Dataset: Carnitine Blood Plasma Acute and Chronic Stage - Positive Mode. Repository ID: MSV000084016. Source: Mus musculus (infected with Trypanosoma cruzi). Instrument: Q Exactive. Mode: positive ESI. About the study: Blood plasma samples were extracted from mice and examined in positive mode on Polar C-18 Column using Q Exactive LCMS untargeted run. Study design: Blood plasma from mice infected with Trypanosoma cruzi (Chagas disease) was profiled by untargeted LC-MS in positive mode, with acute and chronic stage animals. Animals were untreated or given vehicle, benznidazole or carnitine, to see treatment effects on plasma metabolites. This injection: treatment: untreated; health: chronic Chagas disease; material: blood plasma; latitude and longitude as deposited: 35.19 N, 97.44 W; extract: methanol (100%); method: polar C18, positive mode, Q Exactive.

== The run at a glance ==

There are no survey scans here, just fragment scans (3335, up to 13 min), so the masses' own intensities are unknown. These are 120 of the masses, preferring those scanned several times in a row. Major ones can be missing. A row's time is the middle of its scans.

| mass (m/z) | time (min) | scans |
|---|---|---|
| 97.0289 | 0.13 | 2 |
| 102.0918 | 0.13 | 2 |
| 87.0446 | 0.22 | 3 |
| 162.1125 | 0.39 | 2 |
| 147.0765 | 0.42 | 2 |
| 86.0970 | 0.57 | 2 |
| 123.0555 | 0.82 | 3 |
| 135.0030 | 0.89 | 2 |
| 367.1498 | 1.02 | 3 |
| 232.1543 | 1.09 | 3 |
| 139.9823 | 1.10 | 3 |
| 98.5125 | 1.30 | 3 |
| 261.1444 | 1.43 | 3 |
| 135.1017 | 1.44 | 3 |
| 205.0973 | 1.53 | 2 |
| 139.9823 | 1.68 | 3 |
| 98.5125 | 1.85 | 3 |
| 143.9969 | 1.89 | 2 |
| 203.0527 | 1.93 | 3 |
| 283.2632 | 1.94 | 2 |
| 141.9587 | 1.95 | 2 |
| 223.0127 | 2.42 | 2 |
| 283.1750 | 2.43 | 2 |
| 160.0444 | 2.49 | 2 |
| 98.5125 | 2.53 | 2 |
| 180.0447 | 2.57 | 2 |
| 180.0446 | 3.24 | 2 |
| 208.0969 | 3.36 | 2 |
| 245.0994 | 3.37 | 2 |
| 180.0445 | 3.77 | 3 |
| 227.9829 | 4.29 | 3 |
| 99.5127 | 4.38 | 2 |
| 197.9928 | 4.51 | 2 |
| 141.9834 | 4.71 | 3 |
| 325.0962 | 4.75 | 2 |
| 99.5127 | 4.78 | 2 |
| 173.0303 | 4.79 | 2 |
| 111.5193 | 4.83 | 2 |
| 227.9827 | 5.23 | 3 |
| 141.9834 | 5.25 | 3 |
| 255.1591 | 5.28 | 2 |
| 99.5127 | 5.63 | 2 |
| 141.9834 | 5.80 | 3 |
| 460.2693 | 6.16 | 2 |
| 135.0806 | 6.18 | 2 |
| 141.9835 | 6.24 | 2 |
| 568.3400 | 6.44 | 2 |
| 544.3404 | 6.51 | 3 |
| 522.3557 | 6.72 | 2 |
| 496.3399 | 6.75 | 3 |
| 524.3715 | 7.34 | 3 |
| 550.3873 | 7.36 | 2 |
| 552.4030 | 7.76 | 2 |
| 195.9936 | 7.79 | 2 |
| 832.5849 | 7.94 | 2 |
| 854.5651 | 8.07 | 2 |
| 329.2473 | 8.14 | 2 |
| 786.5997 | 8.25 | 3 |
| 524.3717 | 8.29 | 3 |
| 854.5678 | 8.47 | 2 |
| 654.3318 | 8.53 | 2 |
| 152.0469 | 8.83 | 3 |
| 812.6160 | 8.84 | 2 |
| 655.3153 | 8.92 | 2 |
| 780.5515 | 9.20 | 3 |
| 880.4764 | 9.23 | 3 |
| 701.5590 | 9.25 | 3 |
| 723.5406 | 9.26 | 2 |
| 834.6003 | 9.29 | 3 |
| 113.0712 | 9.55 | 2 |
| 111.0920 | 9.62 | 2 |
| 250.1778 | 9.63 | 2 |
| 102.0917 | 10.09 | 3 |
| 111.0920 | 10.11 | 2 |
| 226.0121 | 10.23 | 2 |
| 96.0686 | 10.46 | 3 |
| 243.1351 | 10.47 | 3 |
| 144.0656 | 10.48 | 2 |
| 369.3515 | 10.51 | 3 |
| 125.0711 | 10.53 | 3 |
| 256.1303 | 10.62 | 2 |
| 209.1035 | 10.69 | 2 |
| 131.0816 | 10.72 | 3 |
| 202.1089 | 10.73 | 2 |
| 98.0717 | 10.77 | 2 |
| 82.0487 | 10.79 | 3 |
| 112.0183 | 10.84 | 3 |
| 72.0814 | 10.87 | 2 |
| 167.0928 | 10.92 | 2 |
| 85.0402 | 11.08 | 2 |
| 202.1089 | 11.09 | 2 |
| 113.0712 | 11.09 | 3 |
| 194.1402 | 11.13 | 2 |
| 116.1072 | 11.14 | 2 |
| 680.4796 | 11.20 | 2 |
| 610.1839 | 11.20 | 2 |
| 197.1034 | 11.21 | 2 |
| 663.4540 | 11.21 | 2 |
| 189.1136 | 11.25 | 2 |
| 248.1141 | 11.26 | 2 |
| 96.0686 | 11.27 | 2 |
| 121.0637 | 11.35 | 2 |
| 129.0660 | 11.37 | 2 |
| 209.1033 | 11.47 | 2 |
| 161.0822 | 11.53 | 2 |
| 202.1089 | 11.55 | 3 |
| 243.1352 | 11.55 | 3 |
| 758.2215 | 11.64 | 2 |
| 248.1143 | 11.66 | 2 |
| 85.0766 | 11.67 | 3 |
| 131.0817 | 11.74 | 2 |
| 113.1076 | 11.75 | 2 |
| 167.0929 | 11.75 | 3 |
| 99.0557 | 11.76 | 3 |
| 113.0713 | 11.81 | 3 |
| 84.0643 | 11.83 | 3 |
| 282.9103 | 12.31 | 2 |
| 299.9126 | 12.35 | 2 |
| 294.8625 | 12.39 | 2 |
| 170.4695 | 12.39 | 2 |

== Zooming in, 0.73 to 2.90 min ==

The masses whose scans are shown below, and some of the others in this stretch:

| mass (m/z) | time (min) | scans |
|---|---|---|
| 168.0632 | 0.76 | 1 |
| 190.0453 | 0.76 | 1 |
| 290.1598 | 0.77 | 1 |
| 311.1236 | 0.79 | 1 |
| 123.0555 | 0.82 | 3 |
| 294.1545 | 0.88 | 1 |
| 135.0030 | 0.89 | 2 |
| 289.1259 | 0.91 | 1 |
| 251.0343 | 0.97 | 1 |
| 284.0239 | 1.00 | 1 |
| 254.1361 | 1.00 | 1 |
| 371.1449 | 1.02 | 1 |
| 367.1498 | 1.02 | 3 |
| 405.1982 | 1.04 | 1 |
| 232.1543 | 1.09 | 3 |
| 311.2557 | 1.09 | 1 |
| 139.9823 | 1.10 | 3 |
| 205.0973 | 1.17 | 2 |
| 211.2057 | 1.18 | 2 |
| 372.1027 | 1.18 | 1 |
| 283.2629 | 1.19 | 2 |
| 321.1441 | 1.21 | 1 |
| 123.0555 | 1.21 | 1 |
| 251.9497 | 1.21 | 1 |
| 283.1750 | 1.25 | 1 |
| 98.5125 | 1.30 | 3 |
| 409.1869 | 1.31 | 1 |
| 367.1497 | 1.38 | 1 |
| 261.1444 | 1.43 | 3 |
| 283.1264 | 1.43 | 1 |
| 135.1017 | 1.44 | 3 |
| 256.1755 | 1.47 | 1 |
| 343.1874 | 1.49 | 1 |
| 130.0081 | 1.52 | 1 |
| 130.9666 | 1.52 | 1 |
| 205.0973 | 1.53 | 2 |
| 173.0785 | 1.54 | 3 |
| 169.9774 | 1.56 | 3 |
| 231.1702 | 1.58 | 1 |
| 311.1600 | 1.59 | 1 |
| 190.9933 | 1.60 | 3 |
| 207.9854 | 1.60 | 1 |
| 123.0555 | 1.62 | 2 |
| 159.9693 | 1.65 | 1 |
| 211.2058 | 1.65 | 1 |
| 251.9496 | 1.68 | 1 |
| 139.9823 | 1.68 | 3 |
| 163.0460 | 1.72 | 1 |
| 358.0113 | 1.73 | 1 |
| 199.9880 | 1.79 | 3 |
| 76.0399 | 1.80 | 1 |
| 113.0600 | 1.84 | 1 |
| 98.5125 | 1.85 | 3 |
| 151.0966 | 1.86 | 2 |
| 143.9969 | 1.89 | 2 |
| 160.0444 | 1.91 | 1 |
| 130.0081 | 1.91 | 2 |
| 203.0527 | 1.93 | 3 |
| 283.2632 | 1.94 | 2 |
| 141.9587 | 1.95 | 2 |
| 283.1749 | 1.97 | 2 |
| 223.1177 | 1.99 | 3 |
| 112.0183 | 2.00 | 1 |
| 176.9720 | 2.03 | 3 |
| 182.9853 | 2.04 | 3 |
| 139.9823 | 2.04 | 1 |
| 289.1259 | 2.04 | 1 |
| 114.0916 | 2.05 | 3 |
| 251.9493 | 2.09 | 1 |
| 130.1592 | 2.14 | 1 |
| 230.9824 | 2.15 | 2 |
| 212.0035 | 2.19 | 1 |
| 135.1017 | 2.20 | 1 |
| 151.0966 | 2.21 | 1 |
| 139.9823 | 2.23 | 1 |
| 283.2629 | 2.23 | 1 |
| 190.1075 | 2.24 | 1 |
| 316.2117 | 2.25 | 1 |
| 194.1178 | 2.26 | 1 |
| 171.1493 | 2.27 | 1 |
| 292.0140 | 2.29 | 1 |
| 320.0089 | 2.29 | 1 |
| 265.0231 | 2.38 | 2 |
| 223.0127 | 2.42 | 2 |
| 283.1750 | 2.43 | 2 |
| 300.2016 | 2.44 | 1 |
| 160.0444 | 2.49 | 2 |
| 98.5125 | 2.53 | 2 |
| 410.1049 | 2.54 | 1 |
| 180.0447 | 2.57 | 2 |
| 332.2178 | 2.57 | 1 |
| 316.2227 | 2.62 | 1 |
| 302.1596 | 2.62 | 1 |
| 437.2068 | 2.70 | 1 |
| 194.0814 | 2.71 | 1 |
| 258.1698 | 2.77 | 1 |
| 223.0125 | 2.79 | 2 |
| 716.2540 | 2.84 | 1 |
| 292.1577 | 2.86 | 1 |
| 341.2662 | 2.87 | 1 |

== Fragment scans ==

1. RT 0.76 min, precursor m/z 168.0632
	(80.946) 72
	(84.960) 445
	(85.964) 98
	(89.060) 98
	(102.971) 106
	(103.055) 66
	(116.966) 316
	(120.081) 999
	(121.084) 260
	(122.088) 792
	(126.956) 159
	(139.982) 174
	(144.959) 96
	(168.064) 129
Composition C6H11NNaO3+; not identified further. This ion alone may not settle the call. Some main peaks are unassigned, so the spectrum may be mixed.

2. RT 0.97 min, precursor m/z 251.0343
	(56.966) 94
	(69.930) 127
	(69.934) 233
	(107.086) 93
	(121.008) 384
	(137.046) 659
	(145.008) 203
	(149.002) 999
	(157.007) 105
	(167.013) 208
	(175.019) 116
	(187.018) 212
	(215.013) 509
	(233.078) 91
Neutral losses: 2 H2O to 215.013, CH2O2 + H2O to 187.018. No formula scored well. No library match.

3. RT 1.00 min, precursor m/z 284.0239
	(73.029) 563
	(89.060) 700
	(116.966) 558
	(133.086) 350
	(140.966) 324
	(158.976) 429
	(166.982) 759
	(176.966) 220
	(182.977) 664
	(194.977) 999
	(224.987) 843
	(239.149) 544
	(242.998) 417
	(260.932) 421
Likely inorganic or metal-containing ion.

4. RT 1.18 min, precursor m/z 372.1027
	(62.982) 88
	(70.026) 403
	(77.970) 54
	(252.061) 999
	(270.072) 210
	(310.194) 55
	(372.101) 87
Ranked ion formulas (unconfirmed): C10H24NNaO10P+, score 0.21. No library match.

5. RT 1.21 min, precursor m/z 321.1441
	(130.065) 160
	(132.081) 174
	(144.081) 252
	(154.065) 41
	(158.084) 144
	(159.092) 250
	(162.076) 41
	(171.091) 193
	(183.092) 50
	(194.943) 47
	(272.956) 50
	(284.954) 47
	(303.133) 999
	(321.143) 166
Neutral losses: H2O to 303.133, C6H10O5 to 159.092. Fragments with one fitting formula: 171.091 C11H11N2+, 159.092 C10H11N2+, 144.081 C10H10N+, 132.081 C9H10N+, 130.065 C9H8N+. Commonly read as 159.092 (tryptophan immonium), 130.065 (indole methylene), though other structures fit. No formula scored well. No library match.

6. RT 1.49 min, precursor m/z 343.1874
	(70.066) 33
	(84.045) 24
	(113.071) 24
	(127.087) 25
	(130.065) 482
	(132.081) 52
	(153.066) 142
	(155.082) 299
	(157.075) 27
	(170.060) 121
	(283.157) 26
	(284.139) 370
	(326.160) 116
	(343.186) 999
Ranked ion formulas (unconfirmed): C16H27N2O6+, score 0.68; C17H23N6O2+, score 0.30. If C16H27N2O6+: assigned ions: 326.160 C16H24NO6+, 170.060 C11H8NO+, 155.082 C7H11N2O2+, 153.066 C7H9N2O2+, 132.081 C9H10N+, 130.065 C9H8N+, 127.087 C6H11N2O+, 113.071 C5H9N2O+, 84.045 C4H6NO+, 70.066 C4H8N+. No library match.

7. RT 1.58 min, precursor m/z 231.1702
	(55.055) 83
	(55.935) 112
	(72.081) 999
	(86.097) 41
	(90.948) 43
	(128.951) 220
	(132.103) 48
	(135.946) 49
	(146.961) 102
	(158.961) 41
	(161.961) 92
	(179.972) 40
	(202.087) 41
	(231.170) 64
Best ion formula, uncertain: C11H23N2O3+. The call may need more than this one scan.
Possible structures for C11H22N2O3 [M+H]+ (probability):
- ValylIsoleucine, CCC(C)C(NC(=O)C(N)C(C)C)C(=O)O 0.07
- Valylleucine, CC(C)CC(NC(=O)C(N)C(C)C)C(=O)O 0.05
- not listed 0.88
Peak assignments:
- 55.055 C4H7+
- 72.081 C4H10N+
- 86.097 C5H12N+
- 132.103 C6H14NO2+
- 231.170 C11H23N2O3+ precursor

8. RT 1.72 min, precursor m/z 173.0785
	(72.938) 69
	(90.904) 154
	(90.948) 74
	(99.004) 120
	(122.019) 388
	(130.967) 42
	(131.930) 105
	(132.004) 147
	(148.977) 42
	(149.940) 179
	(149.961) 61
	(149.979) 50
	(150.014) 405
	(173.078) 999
Composition C6H14NaO4+; not identified further. This ion alone may not settle the call. Some main peaks are unassigned, so the spectrum may be mixed.

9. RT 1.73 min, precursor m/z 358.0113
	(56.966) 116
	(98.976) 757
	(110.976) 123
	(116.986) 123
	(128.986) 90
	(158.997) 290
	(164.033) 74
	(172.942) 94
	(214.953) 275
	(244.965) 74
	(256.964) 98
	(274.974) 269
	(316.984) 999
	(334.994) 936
Likely inorganic or metal-containing ion.

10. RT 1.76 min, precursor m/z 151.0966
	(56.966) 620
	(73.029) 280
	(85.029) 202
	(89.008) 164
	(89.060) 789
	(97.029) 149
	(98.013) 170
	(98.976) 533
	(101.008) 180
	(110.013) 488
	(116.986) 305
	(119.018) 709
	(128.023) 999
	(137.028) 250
Composition C6H15O4+; not identified further. Some main peaks are unassigned, so the spectrum may be mixed.

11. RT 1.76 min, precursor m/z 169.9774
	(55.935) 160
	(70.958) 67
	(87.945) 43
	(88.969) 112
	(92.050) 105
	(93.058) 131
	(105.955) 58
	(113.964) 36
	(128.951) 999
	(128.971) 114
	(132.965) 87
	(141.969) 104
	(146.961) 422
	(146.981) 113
Likely inorganic or metal-containing ion.

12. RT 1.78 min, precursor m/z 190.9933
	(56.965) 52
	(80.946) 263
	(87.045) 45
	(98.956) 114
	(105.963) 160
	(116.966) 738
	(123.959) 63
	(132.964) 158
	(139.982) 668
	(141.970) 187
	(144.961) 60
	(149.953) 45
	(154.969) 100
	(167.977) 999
Likely inorganic or metal-containing ion.

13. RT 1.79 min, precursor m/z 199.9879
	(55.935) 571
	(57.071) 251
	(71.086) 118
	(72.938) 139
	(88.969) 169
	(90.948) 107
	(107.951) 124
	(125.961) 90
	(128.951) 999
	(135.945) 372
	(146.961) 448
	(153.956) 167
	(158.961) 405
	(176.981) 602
Likely inorganic or metal-containing ion.

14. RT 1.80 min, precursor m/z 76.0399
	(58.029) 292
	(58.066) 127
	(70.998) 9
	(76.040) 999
Best ion formula, uncertain: C2H6NO2+.
Possible structures for C2H5NO2 [M+H]+ (probability):
- Glycine, NCC(=O)O 0.07
- 2-hydroxyacetamide, NC(=O)CO 0.04
- not listed 0.89
Peak assignments:
- 58.029 C2H4NO+
- 76.040 C2H6NO2+ precursor

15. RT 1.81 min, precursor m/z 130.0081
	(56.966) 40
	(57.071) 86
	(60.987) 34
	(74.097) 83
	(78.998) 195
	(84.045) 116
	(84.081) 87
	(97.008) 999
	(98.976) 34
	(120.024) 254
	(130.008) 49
Likely aluminium adduct ion: AlC3H5NO3+.

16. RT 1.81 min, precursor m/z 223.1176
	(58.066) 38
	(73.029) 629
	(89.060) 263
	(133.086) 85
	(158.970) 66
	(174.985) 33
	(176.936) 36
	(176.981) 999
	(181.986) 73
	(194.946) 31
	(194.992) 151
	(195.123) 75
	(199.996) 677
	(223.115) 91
Composition C9H19O6+; not identified further. Some main peaks are unassigned, so the spectrum may be mixed.

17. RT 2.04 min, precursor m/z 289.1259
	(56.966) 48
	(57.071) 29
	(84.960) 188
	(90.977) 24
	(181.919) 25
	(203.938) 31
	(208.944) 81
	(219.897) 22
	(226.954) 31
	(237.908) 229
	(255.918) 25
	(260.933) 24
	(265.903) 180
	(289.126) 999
Likely inorganic or metal-containing ion.

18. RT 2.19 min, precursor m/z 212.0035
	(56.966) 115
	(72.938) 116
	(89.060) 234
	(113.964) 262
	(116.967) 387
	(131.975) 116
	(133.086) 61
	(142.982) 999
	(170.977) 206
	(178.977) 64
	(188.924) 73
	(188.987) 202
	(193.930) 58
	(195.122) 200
Likely inorganic or metal-containing ion.

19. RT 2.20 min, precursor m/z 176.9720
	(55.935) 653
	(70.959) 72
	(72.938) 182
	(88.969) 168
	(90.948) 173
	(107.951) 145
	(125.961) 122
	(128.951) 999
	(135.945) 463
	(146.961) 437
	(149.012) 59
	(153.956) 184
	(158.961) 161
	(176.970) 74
Likely inorganic or metal-containing ion.

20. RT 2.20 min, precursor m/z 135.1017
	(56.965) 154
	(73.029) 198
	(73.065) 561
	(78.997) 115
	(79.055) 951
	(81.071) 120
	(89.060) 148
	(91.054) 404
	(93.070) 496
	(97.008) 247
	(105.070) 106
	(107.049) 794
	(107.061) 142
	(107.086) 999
Composition C6H15O3+; not identified further.

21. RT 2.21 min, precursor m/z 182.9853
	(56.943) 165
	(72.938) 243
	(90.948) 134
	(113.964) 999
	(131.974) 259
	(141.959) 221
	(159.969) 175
Likely inorganic or metal-containing ion.

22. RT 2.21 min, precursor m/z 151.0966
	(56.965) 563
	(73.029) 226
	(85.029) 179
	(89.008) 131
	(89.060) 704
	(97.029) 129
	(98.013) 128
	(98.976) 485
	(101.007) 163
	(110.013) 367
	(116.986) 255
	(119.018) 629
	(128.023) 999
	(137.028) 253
Composition C6H15O4+; not identified further. Some main peaks are unassigned, so the spectrum may be mixed.

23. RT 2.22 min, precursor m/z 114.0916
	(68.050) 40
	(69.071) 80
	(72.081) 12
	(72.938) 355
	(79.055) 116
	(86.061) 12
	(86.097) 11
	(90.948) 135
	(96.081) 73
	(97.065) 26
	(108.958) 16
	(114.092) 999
Likely formula C6H11NO ([M+H]+, ion C6H12NO+).

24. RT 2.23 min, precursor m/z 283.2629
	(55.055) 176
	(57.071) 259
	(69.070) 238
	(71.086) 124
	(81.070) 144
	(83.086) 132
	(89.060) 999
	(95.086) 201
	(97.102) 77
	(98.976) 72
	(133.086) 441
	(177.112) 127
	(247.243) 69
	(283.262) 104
Tentatively the lipid FA 18:1 (C18H34O2, [M+H]+).
Peak assignments:
- 55.055 C4H7+
- 57.071 C4H9+
- 69.070 C5H9+
- 71.086 C5H11+
- 81.070 C6H9+
- 83.086 C6H11+
- 95.086 C7H11+
- 97.102 C7H13+
- 247.243 C18H31+
- 283.262 C18H35O2+ precursor

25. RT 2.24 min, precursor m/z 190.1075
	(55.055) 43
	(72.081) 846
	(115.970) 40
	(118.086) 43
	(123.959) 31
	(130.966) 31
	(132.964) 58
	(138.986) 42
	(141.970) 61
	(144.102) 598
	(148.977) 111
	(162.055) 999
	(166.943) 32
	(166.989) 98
Composition C8H16NO4+; not identified further.
Peak assignments:
- 55.055 C4H7+
- 72.081 C4H10N+
- 118.086 C5H12NO2+
- 144.102 C7H14NO2+

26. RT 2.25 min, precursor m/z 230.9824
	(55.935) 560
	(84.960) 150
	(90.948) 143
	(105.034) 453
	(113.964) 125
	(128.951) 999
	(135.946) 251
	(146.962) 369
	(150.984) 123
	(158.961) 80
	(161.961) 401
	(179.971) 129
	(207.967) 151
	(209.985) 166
Likely inorganic or metal-containing ion.

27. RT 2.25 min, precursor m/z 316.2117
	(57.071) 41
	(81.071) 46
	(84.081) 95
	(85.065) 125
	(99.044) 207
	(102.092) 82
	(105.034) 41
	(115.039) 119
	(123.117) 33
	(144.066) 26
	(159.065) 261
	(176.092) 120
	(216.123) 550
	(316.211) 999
Tentatively COC(=O)CCC(=O)OCCN1C(C)(C)CC(O)CC1(C)C (C16H29NO5, [M+H]+).
Possible structures for C16H29NO5 [M+H]+ (probability):
- COC(=O)CCC(=O)OCCN1C(C)(C)CC(O)CC1(C)C 0.64
- C=C(CC(=O)OC)OOCCN1C(C)(C)CC(O)CC1(C)C 0.06
- COC(=O)CCC(=O)OCCN1C(C)(C)CCC(O)C1(C)C 0.03
- not listed 0.27
Peak assignments:
- 57.071 C4H9+
- 81.071 C6H9+
- 84.081 C5H10N+
- 85.065 C5H9O+
- 99.044 C5H7O2+
- 102.092 C5H12NO+
- 105.034 C7H5O+
- 115.039 C5H7O3+
- 123.117 C9H15+
- 144.066 C6H10NO3+
- 159.065 C7H11O4+
- 176.092 C7H14NO4+
- 216.123 C10H18NO4+
- 316.211 C16H30NO5+ precursor

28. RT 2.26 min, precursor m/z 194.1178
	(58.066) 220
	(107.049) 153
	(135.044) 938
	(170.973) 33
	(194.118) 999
Tentatively (4-carboxyphenyl)methyl-trimethylazanium, C[N+](C)(C)Cc1ccc(C(=O)O)cc1 or a related isomer (C11H16NO2, [M]+).
Possible structures for C11H16NO2 [M]+ (probability):
- (4-carboxyphenyl)methyl-trimethylazanium, C[N+](C)(C)Cc1ccc(C(=O)O)cc1 0.48
- (3-carboxyphenyl)methyl-trimethylazanium, C[N+](C)(C)Cc1cccc(C(=O)O)c1 0.06
- not listed 0.46
Peak assignments:
- 58.066 C3H8N+
- 107.049 C7H7O+
- 135.044 C8H7O2+
- 194.118 C11H16NO2+ precursor

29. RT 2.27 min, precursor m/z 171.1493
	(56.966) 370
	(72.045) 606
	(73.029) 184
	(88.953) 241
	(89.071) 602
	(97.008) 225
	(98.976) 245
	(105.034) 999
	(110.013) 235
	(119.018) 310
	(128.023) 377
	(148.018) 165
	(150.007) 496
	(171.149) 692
Best ion formula, uncertain: C9H19N2O+. Some main peaks are unassigned, so the spectrum may be mixed.

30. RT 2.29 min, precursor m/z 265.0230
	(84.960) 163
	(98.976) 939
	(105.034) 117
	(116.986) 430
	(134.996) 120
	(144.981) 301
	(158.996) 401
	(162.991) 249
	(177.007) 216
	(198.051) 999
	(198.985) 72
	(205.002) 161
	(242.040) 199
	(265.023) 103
Likely calcium adduct ion: CaC7H13O8+. A better scan would help confirm this.

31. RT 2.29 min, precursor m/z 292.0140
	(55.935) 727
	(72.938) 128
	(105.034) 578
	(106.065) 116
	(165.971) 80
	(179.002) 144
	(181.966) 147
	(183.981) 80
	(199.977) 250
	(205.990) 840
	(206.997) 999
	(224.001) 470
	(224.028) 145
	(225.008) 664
Likely iron adduct ion: FeC11H12N2O4+.

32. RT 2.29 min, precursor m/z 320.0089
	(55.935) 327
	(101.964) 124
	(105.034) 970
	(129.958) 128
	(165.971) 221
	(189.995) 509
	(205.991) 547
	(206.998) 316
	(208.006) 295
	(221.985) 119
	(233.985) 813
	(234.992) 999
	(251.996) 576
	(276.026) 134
Likely iron adduct ion: FeC12H12N2O5+.

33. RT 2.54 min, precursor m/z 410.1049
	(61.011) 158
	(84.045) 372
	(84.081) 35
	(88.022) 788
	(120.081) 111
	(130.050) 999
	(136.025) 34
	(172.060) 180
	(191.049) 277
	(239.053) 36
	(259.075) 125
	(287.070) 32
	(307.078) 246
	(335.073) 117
Likely formula C14H23N3O7S2 ([M+H]+, ion C14H24N3O7S2+).
Possible structures for C14H23N3O7S2 [M+H]+ (probability):
- CSCSCC(NC(=O)CCC(NC(C)=O)C(=O)O)C(=O)NCC(=O)O (in silico) 0.13
- CSCSCC(NC(=O)C(CCC(=O)O)NC(C)=O)C(=O)NCC(=O)O 0.08
- CSSCCC(NC(=O)CCC(NC(C)=O)C(=O)O)C(=O)NCC(=O)O (in silico) 0.03
- not listed 0.76
Peak assignments:
- 61.011 C2H5S+
- 84.045 C4H6NO+
- 88.022 C3H6NS+
- 120.081 C8H10N+
- 130.050 C5H8NO3+
- 172.060 C7H10NO4+
- 191.049 C6H11N2O3S+
- 259.075 C10H15N2O4S+
- 307.078 C11H19N2O4S2+
- 335.073 C12H19N2O5S2+

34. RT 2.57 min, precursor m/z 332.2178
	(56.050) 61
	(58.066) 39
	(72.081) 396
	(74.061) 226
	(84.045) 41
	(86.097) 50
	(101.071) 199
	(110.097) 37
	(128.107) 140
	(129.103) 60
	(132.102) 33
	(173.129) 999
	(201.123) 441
Likely formula C15H29N3O5 ([M+H]+, ion C15H30N3O5+).
Possible structures for C15H29N3O5 [M+H]+ (probability):
- Thr-Val-Leu, CC(C)CC(NC(=O)C(NC(=O)C(N)C(C)O)C(C)C)C(=O)O 0.20
- Thr-Val-Ile, CCC(C)C(NC(=O)C(NC(=O)C(N)C(C)O)C(C)C)C(=O)O 0.14
- not listed 0.66
Peak assignments:
- 56.050 C3H6N+
- 72.081 C4H10N+
- 74.061 C3H8NO+
- 84.045 C4H6NO+
- 86.097 C5H12N+
- 101.071 C4H9N2O+
- 128.107 C7H14NO+
- 129.103 C6H13N2O+
- 173.129 C8H17N2O2+
- 201.123 C9H17N2O3+

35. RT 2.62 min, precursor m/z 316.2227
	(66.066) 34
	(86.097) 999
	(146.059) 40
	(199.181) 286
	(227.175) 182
Likely formula C15H29N3O4 ([M+H]+, ion C15H30N3O4+).
Possible structures for C15H29N3O4 [M+H]+ (probability):
- Leu-Leu-Ala, CC(C)CC(N)C(=O)NC(CC(C)C)C(=O)NC(C)C(=O)O 0.33
- Ile-Ile-Ala, CCC(C)C(N)C(=O)NC(C(=O)NC(C)C(=O)O)C(C)CC 0.12
- Ile-Leu-Ala, CCC(C)C(N)C(=O)NC(CC(C)C)C(=O)NC(C)C(=O)O 0.07
- Leu-Ile-Ala, CCC(C)C(NC(=O)C(N)CC(C)C)C(=O)NC(C)C(=O)O 0.06
- Ile-Ala-Ile, CCC(C)C(N)C(=O)NC(C)C(=O)NC(C(=O)O)C(C)CC 0.05
- not listed 0.37
Peak assignments:
- 86.097 C5H12N+
- 199.181 C11H23N2O+
- 227.175 C12H23N2O2+

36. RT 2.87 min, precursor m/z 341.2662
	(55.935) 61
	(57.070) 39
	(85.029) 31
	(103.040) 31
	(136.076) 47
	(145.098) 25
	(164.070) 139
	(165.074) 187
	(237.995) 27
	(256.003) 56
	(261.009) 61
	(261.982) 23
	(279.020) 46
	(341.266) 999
Fragments with one fitting formula: 136.076 C8H10NO+, 103.040 C4H7O3+, 85.029 C4H5O2+, 57.070 C4H9+. Commonly read as 136.076 (tyrosine immonium), though other structures fit. No formula scored well. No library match.

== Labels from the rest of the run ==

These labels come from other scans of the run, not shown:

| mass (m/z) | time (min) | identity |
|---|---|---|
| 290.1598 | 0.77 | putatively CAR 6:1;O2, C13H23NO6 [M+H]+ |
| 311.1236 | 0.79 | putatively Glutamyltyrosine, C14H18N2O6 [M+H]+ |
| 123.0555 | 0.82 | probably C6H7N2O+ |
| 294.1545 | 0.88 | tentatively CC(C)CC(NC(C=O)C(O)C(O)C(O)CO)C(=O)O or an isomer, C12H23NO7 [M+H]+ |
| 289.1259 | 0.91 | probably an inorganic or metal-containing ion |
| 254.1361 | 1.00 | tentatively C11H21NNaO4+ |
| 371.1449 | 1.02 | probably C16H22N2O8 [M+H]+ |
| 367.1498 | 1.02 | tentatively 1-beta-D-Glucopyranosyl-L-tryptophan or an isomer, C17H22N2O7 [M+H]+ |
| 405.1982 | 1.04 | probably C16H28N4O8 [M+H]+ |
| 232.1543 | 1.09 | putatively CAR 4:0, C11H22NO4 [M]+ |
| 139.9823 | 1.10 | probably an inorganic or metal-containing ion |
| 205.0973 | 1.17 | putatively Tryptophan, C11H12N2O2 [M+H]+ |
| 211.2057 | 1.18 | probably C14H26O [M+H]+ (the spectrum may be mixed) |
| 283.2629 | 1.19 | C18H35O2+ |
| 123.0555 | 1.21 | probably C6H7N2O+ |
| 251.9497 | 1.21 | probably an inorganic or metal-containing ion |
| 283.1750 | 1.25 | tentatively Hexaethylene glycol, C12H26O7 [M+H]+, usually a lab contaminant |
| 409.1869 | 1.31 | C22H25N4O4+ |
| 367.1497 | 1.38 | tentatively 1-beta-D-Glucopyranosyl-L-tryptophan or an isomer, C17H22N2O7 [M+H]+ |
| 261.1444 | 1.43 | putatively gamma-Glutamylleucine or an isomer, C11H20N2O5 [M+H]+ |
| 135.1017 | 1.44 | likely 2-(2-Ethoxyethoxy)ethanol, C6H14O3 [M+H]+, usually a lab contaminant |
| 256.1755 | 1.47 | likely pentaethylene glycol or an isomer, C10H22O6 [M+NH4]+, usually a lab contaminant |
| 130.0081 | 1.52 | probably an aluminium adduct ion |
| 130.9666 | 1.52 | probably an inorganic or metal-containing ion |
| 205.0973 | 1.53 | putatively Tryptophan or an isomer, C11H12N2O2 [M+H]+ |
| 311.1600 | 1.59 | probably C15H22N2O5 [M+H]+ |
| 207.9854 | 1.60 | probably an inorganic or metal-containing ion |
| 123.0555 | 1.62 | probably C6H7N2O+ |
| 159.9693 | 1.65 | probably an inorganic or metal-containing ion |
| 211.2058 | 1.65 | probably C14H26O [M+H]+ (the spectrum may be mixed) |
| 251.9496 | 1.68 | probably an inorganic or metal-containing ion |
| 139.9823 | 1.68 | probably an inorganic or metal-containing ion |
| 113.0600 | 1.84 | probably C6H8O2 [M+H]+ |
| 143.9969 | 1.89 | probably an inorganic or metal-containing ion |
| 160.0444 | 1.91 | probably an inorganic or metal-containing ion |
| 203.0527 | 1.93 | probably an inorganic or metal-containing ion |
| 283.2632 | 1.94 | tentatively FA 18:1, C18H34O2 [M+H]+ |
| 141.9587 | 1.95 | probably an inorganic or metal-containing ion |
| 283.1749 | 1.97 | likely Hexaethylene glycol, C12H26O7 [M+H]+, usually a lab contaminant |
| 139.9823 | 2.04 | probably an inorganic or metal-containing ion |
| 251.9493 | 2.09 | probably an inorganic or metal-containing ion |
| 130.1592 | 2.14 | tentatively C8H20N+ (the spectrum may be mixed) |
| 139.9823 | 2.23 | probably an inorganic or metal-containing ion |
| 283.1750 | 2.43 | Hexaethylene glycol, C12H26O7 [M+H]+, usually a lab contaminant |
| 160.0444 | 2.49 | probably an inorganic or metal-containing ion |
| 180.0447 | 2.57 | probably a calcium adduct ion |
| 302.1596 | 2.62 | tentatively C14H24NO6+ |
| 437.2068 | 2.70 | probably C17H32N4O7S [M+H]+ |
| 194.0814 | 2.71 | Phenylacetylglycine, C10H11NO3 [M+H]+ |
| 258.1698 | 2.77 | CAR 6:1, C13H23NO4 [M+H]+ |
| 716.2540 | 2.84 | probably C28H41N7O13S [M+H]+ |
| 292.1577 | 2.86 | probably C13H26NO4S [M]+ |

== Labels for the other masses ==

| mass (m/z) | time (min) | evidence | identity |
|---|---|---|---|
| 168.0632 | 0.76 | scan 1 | probably C6H11NNaO3+ (the spectrum may be mixed) |
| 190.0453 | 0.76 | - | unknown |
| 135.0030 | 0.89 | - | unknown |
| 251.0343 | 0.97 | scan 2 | unknown |
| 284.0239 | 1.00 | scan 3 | probably an inorganic or metal-containing ion |
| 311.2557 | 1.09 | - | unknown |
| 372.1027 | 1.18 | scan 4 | unknown |
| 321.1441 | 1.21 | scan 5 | unknown |
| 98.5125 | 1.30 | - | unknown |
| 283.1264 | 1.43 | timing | probably [M+Na]+ of the molecule that gives 261.1444 (putatively gamma-Glutamylleucine or an isomer) |
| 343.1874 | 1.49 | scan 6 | unknown |
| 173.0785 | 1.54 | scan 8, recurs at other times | probably C6H14NaO4+ (the spectrum may be mixed) (perhaps background, or a peak's tail) |
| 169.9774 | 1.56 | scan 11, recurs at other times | probably an inorganic or metal-containing ion (perhaps background, or a peak's tail) |
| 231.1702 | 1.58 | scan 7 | tentatively C11H23N2O3+ |
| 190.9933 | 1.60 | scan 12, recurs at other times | probably an inorganic or metal-containing ion (perhaps background, or a peak's tail) |
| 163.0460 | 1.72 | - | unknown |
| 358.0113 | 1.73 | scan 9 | probably an inorganic or metal-containing ion |
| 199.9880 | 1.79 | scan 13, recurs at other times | probably an inorganic or metal-containing ion (perhaps background, or a peak's tail) |
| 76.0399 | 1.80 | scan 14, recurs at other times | tentatively C2H6NO2+ (perhaps background, or a peak's tail) |
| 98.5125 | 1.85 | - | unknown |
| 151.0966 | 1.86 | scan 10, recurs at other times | probably C6H15O4+ (the spectrum may be mixed) (perhaps background, or a peak's tail) |
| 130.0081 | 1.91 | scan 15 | probably an aluminium adduct ion |
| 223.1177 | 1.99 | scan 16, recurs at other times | probably C9H19O6+ (the spectrum may be mixed) (perhaps background, or a peak's tail) |
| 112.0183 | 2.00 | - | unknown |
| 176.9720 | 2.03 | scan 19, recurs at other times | probably an inorganic or metal-containing ion (perhaps background, or a peak's tail) |
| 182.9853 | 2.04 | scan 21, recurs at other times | probably an inorganic or metal-containing ion (perhaps background, or a peak's tail) |
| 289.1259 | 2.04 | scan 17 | probably an inorganic or metal-containing ion |
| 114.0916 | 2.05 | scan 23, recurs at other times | probably C6H11NO [M+H]+ (perhaps background, or a peak's tail) |
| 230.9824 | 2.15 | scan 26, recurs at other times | probably an inorganic or metal-containing ion (perhaps background, or a peak's tail) |
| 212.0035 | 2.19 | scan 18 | probably an inorganic or metal-containing ion |
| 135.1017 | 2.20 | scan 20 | probably C6H15O3+ |
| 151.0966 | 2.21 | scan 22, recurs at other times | probably C6H15O4+ (the spectrum may be mixed) (perhaps background, or a peak's tail) |
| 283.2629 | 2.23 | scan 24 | tentatively FA 18:1, C18H34O2 [M+H]+ |
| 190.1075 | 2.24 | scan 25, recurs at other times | C8H16NO4+ (perhaps background, or a peak's tail) |
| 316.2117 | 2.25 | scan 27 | tentatively COC(=O)CCC(=O)OCCN1C(C)(C)CC(O)CC1(C)C, C16H29NO5 [M+H]+, usually a lab contaminant |
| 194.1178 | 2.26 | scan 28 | tentatively (4-carboxyphenyl)methyl-trimethylazanium or an isomer, C11H16NO2 [M]+, usually a lab contaminant |
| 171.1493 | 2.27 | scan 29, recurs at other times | tentatively C9H19N2O+ (the spectrum may be mixed) (perhaps background, or a peak's tail) |
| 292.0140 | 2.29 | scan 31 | probably an iron adduct ion |
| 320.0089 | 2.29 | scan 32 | probably an iron adduct ion |
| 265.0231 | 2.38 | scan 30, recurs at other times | probably a calcium adduct ion (perhaps background, or a peak's tail) |
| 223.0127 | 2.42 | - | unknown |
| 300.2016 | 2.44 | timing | probably [M+NH4]+ of the molecule that gives 283.1750 (Hexaethylene glycol), usually a lab contaminant |
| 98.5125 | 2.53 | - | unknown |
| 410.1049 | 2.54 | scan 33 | probably C14H23N3O7S2 [M+H]+ |
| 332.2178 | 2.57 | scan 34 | probably C15H29N3O5 [M+H]+ |
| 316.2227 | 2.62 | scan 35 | probably C15H29N3O4 [M+H]+ |
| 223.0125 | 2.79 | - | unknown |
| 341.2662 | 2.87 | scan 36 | unknown |

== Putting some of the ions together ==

- At 1.43 min, 2 masses probably come from one molecule, putatively gamma-Glutamylleucine or an isomer (C11H20N2O5): 261.1444 [M+H]+ and 283.1264 [M+Na]+.
- At 2.43 min, 2 masses probably come from one molecule, Hexaethylene glycol (C12H26O7), usually a lab contaminant: 283.1750 [M+H]+ and 300.2016 [M+NH4]+.